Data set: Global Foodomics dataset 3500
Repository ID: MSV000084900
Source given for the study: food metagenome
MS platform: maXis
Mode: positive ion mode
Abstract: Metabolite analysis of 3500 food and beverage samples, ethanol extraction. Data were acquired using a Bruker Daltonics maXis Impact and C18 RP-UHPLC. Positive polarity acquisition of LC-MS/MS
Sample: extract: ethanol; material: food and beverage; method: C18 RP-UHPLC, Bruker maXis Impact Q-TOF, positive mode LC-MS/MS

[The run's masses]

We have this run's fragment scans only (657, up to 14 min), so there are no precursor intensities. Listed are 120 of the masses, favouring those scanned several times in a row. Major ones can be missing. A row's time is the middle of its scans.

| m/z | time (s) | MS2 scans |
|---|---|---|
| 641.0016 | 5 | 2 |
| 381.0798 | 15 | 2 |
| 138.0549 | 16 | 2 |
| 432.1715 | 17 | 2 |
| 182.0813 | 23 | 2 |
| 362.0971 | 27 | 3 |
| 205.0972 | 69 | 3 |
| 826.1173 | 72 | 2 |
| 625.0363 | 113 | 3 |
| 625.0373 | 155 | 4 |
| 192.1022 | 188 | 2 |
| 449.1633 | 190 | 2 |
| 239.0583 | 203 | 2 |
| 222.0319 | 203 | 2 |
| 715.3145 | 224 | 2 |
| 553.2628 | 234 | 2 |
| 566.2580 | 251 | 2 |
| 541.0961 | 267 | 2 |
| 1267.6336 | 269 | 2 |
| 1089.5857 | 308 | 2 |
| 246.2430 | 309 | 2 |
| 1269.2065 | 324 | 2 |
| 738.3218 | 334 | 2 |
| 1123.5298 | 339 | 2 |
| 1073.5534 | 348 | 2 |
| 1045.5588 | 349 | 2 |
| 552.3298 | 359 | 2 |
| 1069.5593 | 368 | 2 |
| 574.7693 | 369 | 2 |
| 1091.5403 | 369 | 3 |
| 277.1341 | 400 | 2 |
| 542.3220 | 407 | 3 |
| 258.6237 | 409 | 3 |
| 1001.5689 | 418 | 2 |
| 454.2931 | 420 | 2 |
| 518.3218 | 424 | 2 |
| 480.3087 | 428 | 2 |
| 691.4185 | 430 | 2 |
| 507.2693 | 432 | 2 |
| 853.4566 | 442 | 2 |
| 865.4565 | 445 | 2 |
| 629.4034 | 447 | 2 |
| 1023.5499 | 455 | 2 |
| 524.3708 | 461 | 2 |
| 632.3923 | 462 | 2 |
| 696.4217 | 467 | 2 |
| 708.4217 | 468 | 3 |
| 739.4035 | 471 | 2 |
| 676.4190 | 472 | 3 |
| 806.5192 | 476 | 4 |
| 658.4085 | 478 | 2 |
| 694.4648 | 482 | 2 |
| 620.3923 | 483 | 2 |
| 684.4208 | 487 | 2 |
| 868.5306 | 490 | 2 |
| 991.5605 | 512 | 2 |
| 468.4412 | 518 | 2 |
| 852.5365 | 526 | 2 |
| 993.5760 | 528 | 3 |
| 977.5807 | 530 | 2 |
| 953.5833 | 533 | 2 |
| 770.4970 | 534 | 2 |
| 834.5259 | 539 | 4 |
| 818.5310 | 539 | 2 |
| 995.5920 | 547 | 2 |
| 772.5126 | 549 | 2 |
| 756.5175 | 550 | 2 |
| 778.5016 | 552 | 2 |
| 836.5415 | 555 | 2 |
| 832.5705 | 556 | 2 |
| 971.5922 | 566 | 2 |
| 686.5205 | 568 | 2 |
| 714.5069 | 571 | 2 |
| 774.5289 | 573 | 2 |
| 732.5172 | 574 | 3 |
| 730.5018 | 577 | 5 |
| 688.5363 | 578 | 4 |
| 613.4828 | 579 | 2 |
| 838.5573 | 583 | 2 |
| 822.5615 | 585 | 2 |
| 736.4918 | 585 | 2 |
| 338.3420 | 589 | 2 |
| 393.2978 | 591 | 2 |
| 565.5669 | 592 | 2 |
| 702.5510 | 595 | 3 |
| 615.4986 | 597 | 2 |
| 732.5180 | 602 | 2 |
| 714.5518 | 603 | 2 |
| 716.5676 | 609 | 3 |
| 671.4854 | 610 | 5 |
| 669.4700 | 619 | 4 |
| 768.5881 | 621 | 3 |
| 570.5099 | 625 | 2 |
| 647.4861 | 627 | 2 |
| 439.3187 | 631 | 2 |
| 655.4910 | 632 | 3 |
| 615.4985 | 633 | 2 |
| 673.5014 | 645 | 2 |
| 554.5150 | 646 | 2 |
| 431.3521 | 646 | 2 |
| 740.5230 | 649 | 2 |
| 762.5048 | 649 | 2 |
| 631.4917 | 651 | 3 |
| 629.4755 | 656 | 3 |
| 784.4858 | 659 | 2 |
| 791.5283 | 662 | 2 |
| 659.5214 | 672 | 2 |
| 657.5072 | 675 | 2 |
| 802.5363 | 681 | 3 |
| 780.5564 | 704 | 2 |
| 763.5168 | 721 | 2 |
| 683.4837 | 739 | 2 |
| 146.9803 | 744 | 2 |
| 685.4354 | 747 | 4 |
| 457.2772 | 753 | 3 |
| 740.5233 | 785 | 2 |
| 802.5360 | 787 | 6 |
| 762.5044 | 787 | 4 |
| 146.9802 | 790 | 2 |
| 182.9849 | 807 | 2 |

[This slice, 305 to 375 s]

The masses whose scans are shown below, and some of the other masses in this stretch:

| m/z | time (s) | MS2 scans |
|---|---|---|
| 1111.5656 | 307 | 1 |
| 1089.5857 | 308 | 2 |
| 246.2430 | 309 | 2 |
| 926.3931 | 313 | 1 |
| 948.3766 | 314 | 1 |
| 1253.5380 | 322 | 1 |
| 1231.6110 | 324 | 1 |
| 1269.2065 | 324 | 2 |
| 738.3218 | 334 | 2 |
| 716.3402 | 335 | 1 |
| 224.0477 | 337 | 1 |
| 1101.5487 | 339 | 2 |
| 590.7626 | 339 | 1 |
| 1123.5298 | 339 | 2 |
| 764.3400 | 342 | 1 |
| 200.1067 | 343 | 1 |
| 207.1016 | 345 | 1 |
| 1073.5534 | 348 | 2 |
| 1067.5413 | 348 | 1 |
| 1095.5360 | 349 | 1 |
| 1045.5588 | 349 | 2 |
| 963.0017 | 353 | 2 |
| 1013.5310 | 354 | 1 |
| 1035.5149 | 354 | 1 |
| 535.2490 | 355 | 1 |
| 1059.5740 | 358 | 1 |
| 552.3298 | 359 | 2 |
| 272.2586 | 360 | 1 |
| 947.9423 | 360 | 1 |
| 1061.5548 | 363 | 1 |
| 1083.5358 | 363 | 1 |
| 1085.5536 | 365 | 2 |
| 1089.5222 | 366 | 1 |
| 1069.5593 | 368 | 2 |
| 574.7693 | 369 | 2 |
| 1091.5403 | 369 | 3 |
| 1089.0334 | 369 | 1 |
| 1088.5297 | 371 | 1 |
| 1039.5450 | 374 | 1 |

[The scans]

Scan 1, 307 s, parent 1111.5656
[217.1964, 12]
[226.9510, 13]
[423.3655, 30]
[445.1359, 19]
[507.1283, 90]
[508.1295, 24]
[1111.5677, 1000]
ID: Tentative composition C54H88NaO22+.

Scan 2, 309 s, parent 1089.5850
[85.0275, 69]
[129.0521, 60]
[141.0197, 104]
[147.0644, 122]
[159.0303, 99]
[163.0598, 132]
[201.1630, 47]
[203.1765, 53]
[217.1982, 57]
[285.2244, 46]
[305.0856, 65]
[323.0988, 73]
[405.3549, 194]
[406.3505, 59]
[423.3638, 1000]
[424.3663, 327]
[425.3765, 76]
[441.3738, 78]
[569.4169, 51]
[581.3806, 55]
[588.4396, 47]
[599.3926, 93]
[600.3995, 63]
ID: [M+H]+ of C54H88O22; a weak lead is CC1OC(OC2C(OC3C(OC4CCC5(C)C(CCC6(C)C5CC=C5C7CC(C)(C)CC(OC8OC(C)C(O)C(O)C8O)C7(C)CCC56C)C4(C)CO)OC(C(=O)O)C(O)C3O)OC(CO)C(O)C2O)C(O)C(O)C1O or something close to it.
Candidates for C54H88O22 [M+H]+, with the chance of each: CC1OC(OC2C(OC3C(OC4CCC5(C)C(CCC6(C)C5CC=C5C7CC(C)(C)CC(OC8OC(C)C(O)C(O)C8O)C7(C)CCC56C)C4(C)CO)OC(C(=O)O)C(O)C3O)OC(CO)C(O)C2O)C(O)C(O)C1O, p=32%; not listed, p=68%
Annotated peaks: 599.3926 C36H55O7+; 441.3738 C30H49O2+; 425.3765 C30H49O+; 423.3638 C30H47O+; 201.1630 C15H21+; 163.0598 C6H11O5+; 147.0644 C6H11O4+; 85.0275 C4H5O2+

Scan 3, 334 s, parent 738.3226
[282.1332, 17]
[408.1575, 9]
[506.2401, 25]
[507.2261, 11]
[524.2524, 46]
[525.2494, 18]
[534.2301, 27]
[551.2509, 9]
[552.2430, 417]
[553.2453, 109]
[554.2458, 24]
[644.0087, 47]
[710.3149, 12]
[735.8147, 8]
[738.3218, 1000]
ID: Ion C37H45N7NaO8+, likely [M+Na]+ of C37H45N7O8; structure open.
Annotated peaks: 738.3218 C37H45N7NaO8+ precursor; 552.2430 C26H35N5NaO7+

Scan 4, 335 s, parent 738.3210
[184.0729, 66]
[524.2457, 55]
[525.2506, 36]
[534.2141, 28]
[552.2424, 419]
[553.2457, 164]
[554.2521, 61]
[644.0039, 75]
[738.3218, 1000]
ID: Tentative composition C37H45N7NaO8+. This scan alone may not settle the call.
Annotated peaks: 738.3218 C37H45N7NaO8+ precursor; 552.2424 C26H35N5NaO7+

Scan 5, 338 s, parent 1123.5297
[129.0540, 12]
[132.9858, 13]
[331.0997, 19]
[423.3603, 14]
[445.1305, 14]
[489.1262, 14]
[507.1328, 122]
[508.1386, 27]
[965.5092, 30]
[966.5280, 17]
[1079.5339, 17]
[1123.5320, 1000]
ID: Tentative composition C54H84NaO23+.
Candidates for C54H84O23 [M+Na]+, with the chance of each: Sodium aescinate, CC(=O)OC(C)C(C)C(=O)OCC12C3CC4(C)C(=CCC5C6(C)CCC(OC7OC(C(=O)O)C(OC8OC(CO)C(O)C(O)C8O)C(O)C7OC7OCC(O)C(O)C7O)C(C)(CO)C6CCC54C)C1CC(C)(C)C(O3)C2O, p=23%; Escin IIa, CC=C(C)C(=O)OC1C(OC(C)=O)C2(CO)C(O)CC3(C)C(=CCC4C5(C)CCC(OC6OC(C(=O)O)C(OC7OC(CO)C(O)C(O)C7O)C(O)C6OC6OCC(O)C(O)C6O)C(C)(CO)C5CCC43C)C2CC1(C)C, p=9%; CC1OC(OC2C(OC3C(OC4CCC5(C)C(CCC6(C)C5CC=C5C7CC8(C)CC(OC8=O)C7(C)CCC56C)C4(C)CO)OC(C(=O)O)C(O)C3O)OC(CO)C(O)C2OCC2OCC(O)C(O)C2O)C(O)C(O)C1O, p=3%; not listed, p=65%
Annotated peaks: 1123.5320 C54H84NaO23+ precursor; 445.1305 C17H26NaO12+; 423.3603 C28H48NaO+; 331.0997 C12H20NaO9+; 129.0540 C6H9O3+

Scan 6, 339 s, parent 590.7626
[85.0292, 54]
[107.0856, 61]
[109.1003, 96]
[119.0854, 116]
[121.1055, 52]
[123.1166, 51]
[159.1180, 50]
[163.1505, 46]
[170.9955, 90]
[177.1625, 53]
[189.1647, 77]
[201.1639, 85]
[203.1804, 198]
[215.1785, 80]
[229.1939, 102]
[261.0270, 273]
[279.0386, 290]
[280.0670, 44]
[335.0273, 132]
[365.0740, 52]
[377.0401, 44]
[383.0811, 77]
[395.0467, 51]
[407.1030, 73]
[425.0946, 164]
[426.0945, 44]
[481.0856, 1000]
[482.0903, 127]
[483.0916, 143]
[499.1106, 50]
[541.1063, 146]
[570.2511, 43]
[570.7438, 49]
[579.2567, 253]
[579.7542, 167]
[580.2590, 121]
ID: Low-mass fragments fit 123.1166 C9H15+, 119.0854 C9H11+, 107.0856 C8H11+.

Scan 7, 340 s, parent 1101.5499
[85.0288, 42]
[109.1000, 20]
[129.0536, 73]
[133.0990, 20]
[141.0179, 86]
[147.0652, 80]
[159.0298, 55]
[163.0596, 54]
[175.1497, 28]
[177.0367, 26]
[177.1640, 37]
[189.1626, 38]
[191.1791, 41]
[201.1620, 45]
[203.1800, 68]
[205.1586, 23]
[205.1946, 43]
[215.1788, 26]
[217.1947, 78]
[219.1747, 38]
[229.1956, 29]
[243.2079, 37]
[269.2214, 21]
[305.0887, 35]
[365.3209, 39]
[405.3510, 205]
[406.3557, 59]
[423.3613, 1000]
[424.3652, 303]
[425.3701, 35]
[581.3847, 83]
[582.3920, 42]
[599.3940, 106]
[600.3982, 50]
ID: Tentative composition C54H85O23+.
Annotated peaks: 423.3613 C30H47O+; 405.3510 C30H45+; 217.1947 C16H25+; 205.1946 C15H25+; 203.1800 C15H23+; 191.1791 C14H23+; 163.0596 C6H11O5+; 159.0298 C6H7O5+; 147.0652 C6H11O4+; 141.0179 C6H5O4+; 85.0288 C4H5O2+

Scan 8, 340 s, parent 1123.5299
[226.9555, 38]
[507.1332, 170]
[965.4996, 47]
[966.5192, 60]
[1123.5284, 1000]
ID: Tentative composition C54H84NaO23+. This scan alone may not settle the call.
Candidates for C54H84O23 [M+Na]+, with the chance of each: Sodium aescinate, CC(=O)OC(C)C(C)C(=O)OCC12C3CC4(C)C(=CCC5C6(C)CCC(OC7OC(C(=O)O)C(OC8OC(CO)C(O)C(O)C8O)C(O)C7OC7OCC(O)C(O)C7O)C(C)(CO)C6CCC54C)C1CC(C)(C)C(O3)C2O, p=15%; Escin IIa, CC=C(C)C(=O)OC1C(OC(C)=O)C2(CO)C(O)CC3(C)C(=CCC4C5(C)CCC(OC6OC(C(=O)O)C(OC7OC(CO)C(O)C(O)C7O)C(O)C6OC6OCC(O)C(O)C6O)C(C)(CO)C5CCC43C)C2CC1(C)C, p=6%; not listed, p=79%

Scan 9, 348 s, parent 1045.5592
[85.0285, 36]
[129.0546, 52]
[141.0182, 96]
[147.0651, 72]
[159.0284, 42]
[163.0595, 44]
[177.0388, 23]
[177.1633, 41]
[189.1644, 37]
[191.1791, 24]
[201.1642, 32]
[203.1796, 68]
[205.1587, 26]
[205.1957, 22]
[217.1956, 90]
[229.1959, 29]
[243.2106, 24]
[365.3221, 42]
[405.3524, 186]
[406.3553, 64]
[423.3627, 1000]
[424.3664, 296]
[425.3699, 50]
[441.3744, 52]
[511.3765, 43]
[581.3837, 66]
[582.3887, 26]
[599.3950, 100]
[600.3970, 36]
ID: Ion C52H85O21+, likely [M+H]+ of C52H84O21; structure open.
Candidates for C52H84O21 [M+H]+, with the chance of each: CC1OC(OC2C(OC3C(OC4CCC5(C)C(CCC6(C)C5CC=C5C7CC(C)(C)CC(OC8OCC(O)C(O)C8O)C7(C)CCC56C)C4(C)CO)OC(C(=O)O)C(O)C3O)OCC(O)C2O)C(O)C(O)C1O, p=18%; not listed, p=82%
Annotated peaks: 599.3950 C36H55O7+; 581.3837 C36H53O6+; 511.3765 C33H51O4+; 441.3744 C30H49O2+; 423.3627 C30H47O+; 405.3524 C30H45+; 217.1956 C16H25+; 203.1796 C15H23+; 177.1633 C13H21+; 163.0595 C6H11O5+; 159.0284 C6H7O5+; 147.0651 C6H11O4+; 141.0182 C6H5O4+; 129.0546 C6H9O3+

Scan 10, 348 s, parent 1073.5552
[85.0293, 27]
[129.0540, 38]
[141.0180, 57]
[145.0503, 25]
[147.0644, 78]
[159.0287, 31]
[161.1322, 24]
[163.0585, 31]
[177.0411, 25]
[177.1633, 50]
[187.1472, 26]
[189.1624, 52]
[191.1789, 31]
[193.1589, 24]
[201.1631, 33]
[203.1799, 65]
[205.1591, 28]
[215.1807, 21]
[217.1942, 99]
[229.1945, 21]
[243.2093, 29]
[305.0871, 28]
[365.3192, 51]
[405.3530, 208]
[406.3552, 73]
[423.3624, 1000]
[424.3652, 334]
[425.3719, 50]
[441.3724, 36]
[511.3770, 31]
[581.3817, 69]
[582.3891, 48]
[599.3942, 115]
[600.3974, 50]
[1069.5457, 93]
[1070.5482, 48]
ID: Ion C53H85O22+, likely [M+H]+ of C53H84O22; structure open.
Annotated peaks: 599.3942 C36H55O7+; 423.3624 C30H47O+; 405.3530 C30H45+; 365.3192 C27H41+; 217.1942 C16H25+; 203.1799 C15H23+; 177.1633 C13H21+; 147.0644 C6H11O4+; 141.0180 C6H5O4+

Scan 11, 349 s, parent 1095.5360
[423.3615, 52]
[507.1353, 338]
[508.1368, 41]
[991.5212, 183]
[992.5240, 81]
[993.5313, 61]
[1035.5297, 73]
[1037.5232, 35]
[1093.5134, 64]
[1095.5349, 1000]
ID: Elutes with scan 10, and together they fit one molecule, C53H84O22, as [M+H]+ there and [M+Na]+ here. So this ion is probably C53H84NaO22+.
Annotated peaks: 1095.5349 C53H84NaO22+ precursor; 991.5212 C50H80NaO18+; 423.3615 C30H47O+

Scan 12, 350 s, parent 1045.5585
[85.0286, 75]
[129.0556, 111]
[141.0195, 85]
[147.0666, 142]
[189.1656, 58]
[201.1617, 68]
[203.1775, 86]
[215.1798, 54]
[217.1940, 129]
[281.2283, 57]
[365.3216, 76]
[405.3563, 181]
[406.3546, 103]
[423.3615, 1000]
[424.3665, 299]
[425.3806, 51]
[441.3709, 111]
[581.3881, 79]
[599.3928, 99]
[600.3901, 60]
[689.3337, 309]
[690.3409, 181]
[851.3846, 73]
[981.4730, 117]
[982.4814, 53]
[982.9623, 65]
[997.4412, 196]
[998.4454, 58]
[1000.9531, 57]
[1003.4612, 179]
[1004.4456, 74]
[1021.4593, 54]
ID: Ion formula C52H85O21+; adduct and structure open. This scan alone may not settle the call.

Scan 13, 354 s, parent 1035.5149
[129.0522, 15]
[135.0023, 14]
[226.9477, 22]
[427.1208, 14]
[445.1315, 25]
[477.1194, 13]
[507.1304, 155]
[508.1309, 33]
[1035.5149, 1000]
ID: Ion C51H80NaO20+, likely [M+Na]+ of C51H80O20; structure open. Another ion of the same compound would help confirm this.
Annotated peaks: 1035.5149 C51H80NaO20+ precursor; 477.1194 C26H21O9+; 445.1315 C17H26NaO12+; 427.1208 C17H24NaO11+; 129.0522 C4H10NaO3+

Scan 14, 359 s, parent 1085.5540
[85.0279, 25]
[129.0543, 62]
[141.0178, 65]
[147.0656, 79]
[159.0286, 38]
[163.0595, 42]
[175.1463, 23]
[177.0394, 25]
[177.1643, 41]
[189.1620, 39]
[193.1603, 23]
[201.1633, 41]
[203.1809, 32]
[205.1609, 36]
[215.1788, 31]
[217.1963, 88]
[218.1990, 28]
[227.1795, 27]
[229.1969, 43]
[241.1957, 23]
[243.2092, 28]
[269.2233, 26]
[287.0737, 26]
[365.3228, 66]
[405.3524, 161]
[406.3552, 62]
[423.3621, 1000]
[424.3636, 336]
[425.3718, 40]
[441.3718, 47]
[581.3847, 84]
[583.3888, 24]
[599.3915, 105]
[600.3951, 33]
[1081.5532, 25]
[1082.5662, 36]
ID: Ion formula C54H85O22+; adduct and structure open.
Candidates for C54H84O22 [M+H]+, with the chance of each: CC1=C(O)C(=O)CC(OC2CC(C)(C)CC3C4=CCC5C6(C)CCC(OC7OC(C(=O)O)C(O)C(O)C7OC7OC(CO)C(O)C(O)C7OC7OC(CO)C(O)C(O)C7O)C(C)(CO)C6CCC5(C)C4(C)CCC23C)O1, p=11%; not listed, p=89%
Annotated peaks: 441.3718 C30H49O2+; 423.3621 C30H47O+; 405.3524 C30H45+; 201.1633 C15H21+; 177.1643 C13H21+; 163.0595 C6H11O5+; 147.0656 C6H11O4+; 141.0178 C6H5O4+; 129.0543 C6H9O3+

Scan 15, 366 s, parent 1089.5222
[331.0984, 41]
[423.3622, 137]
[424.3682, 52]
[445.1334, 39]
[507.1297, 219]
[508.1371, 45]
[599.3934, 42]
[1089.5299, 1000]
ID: Tentative composition C54H82NaO21+. Another ion of the same compound would help confirm this.
Annotated peaks: 1089.5299 C54H82NaO21+ precursor; 508.1371 C27H24O10+•; 507.1297 C27H23O10+; 423.3622 C30H47O+

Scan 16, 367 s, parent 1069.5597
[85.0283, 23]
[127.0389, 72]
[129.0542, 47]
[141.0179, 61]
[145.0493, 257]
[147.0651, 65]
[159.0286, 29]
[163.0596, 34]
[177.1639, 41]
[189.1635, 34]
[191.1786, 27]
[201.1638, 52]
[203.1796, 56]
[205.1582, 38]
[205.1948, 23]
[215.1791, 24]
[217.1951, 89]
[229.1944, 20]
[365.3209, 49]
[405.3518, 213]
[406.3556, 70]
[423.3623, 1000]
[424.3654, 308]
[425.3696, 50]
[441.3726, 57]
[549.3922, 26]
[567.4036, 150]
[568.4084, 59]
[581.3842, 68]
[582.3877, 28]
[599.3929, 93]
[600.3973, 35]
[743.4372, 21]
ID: Likely Soyasaponin bg, CC1=C(O)C(=O)CC(OC2CC(C)(C)CC3C4=CCC5C6(C)CCC(OC7OC(C(=O)O)C(O)C(O)C7OC7OC(CO)C(O)C(O)C7OC7OC(C)C(O)C(O)C7O)C(C)(CO)C6CCC5(C)C4(C)CCC23C)O1 or a close isomer (C54H84O21, [M+H]+).
Annotated peaks: 599.3929 C36H55O7+; 441.3726 C30H49O2+; 423.3623 C30H47O+; 405.3518 C30H45+; 365.3209 C27H41+; 217.1951 C16H25+; 203.1796 C15H23+; 201.1638 C15H21+; 177.1639 C13H21+; 147.0651 C6H11O4+; 145.0493 C6H9O4+; 141.0179 C6H5O4+; 129.0542 C6H9O3+; 127.0389 C6H7O3+

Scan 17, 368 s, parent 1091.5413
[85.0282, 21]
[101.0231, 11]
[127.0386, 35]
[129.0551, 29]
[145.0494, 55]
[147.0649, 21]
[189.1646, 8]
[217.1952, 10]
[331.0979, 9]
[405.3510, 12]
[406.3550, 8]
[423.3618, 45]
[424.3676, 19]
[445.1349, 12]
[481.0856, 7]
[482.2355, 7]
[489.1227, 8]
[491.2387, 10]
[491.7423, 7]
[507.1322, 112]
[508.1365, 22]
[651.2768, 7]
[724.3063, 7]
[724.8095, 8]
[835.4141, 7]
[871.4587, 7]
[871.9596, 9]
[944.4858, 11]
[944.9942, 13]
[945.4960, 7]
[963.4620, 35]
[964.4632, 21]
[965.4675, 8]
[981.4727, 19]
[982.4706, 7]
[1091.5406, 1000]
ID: Comes out with scan 16, and together they fit one molecule, C54H84O21, as [M+H]+ there and [M+Na]+ here. Likely Soyasaponin bg, CC1=C(O)C(=O)CC(OC2CC(C)(C)CC3C4=CCC5C6(C)CCC(OC7OC(C(=O)O)C(O)C(O)C7OC7OC(CO)C(O)C(O)C7OC7OC(C)C(O)C(O)C7O)C(C)(CO)C6CCC5(C)C4(C)CCC23C)O1 or a close isomer (C54H84O21, [M+Na]+).
Annotated peaks: 1091.5406 C54H84NaO21+ precursor; 981.4727 C49H73O20+; 963.4620 C49H71O19+; 651.2768 C34H44NaO11+; 507.1322 C18H28NaO15+; 445.1349 C19H25O12+; 423.3618 C30H47O+; 405.3510 C30H45+; 217.1952 C16H25+; 189.1646 C14H21+; 147.0649 C6H11O4+; 145.0494 C6H9O4+; 129.0551 C6H9O3+; 127.0386 C6H7O3+; 101.0231 C4H5O3+; 85.0282 C4H5O2+

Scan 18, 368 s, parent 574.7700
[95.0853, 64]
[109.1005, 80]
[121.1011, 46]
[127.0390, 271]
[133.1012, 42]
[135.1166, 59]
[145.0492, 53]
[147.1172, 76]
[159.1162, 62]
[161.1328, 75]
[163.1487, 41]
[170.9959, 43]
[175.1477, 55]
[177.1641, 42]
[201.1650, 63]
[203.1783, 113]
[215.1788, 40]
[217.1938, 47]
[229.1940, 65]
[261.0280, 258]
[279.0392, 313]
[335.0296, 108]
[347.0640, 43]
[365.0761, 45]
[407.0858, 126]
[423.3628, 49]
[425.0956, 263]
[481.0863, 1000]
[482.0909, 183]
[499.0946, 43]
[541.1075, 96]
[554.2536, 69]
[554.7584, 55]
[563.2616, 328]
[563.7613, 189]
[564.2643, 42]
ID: Low-mass fragments fit 161.1328 C12H17+, 147.1172 C11H15+, 135.1166 C10H15+, 127.0390 C6H7O3+, 95.0853 C7H11+.

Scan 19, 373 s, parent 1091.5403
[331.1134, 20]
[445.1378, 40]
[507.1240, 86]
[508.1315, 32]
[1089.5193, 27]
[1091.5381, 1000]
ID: Appears at about the same time as scan 16, and the two masses fit one molecule, C54H84O21, as [M+H]+ there and [M+Na]+ here. Likely Soyasaponin bg, CC1=C(O)C(=O)CC(OC2CC(C)(C)CC3C4=CCC5C6(C)CCC(OC7OC(C(=O)O)C(O)C(O)C7OC7OC(CO)C(O)C(O)C7OC7OC(C)C(O)C(O)C7O)C(C)(CO)C6CCC5(C)C4(C)CCC23C)O1 or a close isomer (C54H84O21, [M+Na]+).
Annotated peaks: 1091.5381 C54H84NaO21+ precursor; 508.1315 C34H20O5+•; 507.1240 C34H19O5+

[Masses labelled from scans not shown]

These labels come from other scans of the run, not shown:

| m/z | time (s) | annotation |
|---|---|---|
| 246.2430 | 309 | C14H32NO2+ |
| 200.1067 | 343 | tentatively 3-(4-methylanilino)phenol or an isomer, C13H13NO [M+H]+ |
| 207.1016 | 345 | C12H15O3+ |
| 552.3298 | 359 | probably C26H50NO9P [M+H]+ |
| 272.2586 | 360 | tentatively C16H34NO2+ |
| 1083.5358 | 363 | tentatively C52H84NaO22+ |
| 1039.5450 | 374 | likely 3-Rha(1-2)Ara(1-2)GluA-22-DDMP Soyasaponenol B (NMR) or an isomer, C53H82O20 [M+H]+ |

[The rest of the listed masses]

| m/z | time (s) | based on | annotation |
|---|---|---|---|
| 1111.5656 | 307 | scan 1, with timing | probably [M+Na]+ of the molecule that gives 1089.5857 (C54H88O22) |
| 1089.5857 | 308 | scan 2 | tentatively CC1OC(OC2C(OC3C(OC4CCC5(C)C(CCC6(C)C5CC=C5C7CC(C)(C)CC(OC8OC(C)C(O)C(O)C8O)C7(C)CCC56C)C4(C)CO)OC(C(=O)O)C(O)C3O)OC(CO)C(O)C2O)C(O)C(O)C1O or an isomer, C54H88O22 [M+H]+ |
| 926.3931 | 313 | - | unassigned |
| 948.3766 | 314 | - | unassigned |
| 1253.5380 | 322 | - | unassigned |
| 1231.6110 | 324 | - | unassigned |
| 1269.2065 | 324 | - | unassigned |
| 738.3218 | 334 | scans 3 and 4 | probably C37H45N7O8 [M+Na]+ |
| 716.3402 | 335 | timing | probably [M+H]+ of the molecule that gives 738.3218 (C37H45N7O8) |
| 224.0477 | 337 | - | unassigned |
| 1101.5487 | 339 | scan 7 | tentatively C54H85O23+ |
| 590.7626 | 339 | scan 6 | unassigned |
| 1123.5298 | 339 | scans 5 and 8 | tentatively C54H84NaO23+ |
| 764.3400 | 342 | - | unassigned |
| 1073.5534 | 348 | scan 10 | probably C53H84O22 [M+H]+ |
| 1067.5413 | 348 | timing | probably [M+Na]+ of the molecule that gives 1045.5588 (C52H84O21) |
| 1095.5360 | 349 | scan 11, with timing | probably [M+Na]+ of the molecule that gives 1073.5534 (C53H84O22) |
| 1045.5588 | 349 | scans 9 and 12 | probably C52H84O21 [M+H]+ |
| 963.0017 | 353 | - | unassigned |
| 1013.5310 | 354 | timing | probably [M+H]+ of the molecule that gives 1035.5149 (C51H80O20) |
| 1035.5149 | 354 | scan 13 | probably C51H80O20 [M+Na]+ |
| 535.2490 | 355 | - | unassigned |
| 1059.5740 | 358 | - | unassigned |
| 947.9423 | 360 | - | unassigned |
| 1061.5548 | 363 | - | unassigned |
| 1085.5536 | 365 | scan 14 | C54H85O22+ |
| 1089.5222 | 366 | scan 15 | tentatively C54H82NaO21+ |
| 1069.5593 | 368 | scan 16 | likely Soyasaponin bg or an isomer, C54H84O21 [M+H]+ |
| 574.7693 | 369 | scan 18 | unassigned |
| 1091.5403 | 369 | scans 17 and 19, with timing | probably [M+Na]+ of the molecule that gives 1069.5593 (likely Soyasaponin bg or an isomer) |
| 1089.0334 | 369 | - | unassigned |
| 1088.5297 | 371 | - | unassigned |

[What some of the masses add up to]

- At 308 s, 2 masses probably come from one molecule, tentatively CC1OC(OC2C(OC3C(OC4CCC5(C)C(CCC6(C)C5CC=C5C7CC(C)(C)CC(OC8OC(C)C(O)C(O)C8O)C7(C)CCC56C)C4(C)CO)OC(C(=O)O)C(O)C3O)OC(CO)C(O)C2O)C(O)C(O)C1O or an isomer (C54H88O22): 1089.5857 [M+H]+ and 1111.5656 [M+Na]+.
- At 334 s, 2 masses probably come from one molecule, C37H45N7O8: 738.3218 [M+Na]+ and 716.3402 [M+H]+.
- At 348 s, 2 masses probably come from one molecule, C53H84O22: 1073.5534 [M+H]+ and 1095.5360 [M+Na]+.
- At 349 s, 2 masses probably come from one molecule, C52H84O21: 1045.5588 [M+H]+ and 1067.5413 [M+Na]+.
- At 354 s, 2 masses probably come from one molecule, C51H80O20: 1035.5149 [M+Na]+ and 1013.5310 [M+H]+.
- At 368 s, 2 masses probably come from one molecule, likely Soyasaponin bg or an isomer (C54H84O21): 1069.5593 [M+H]+ and 1091.5403 [M+Na]+.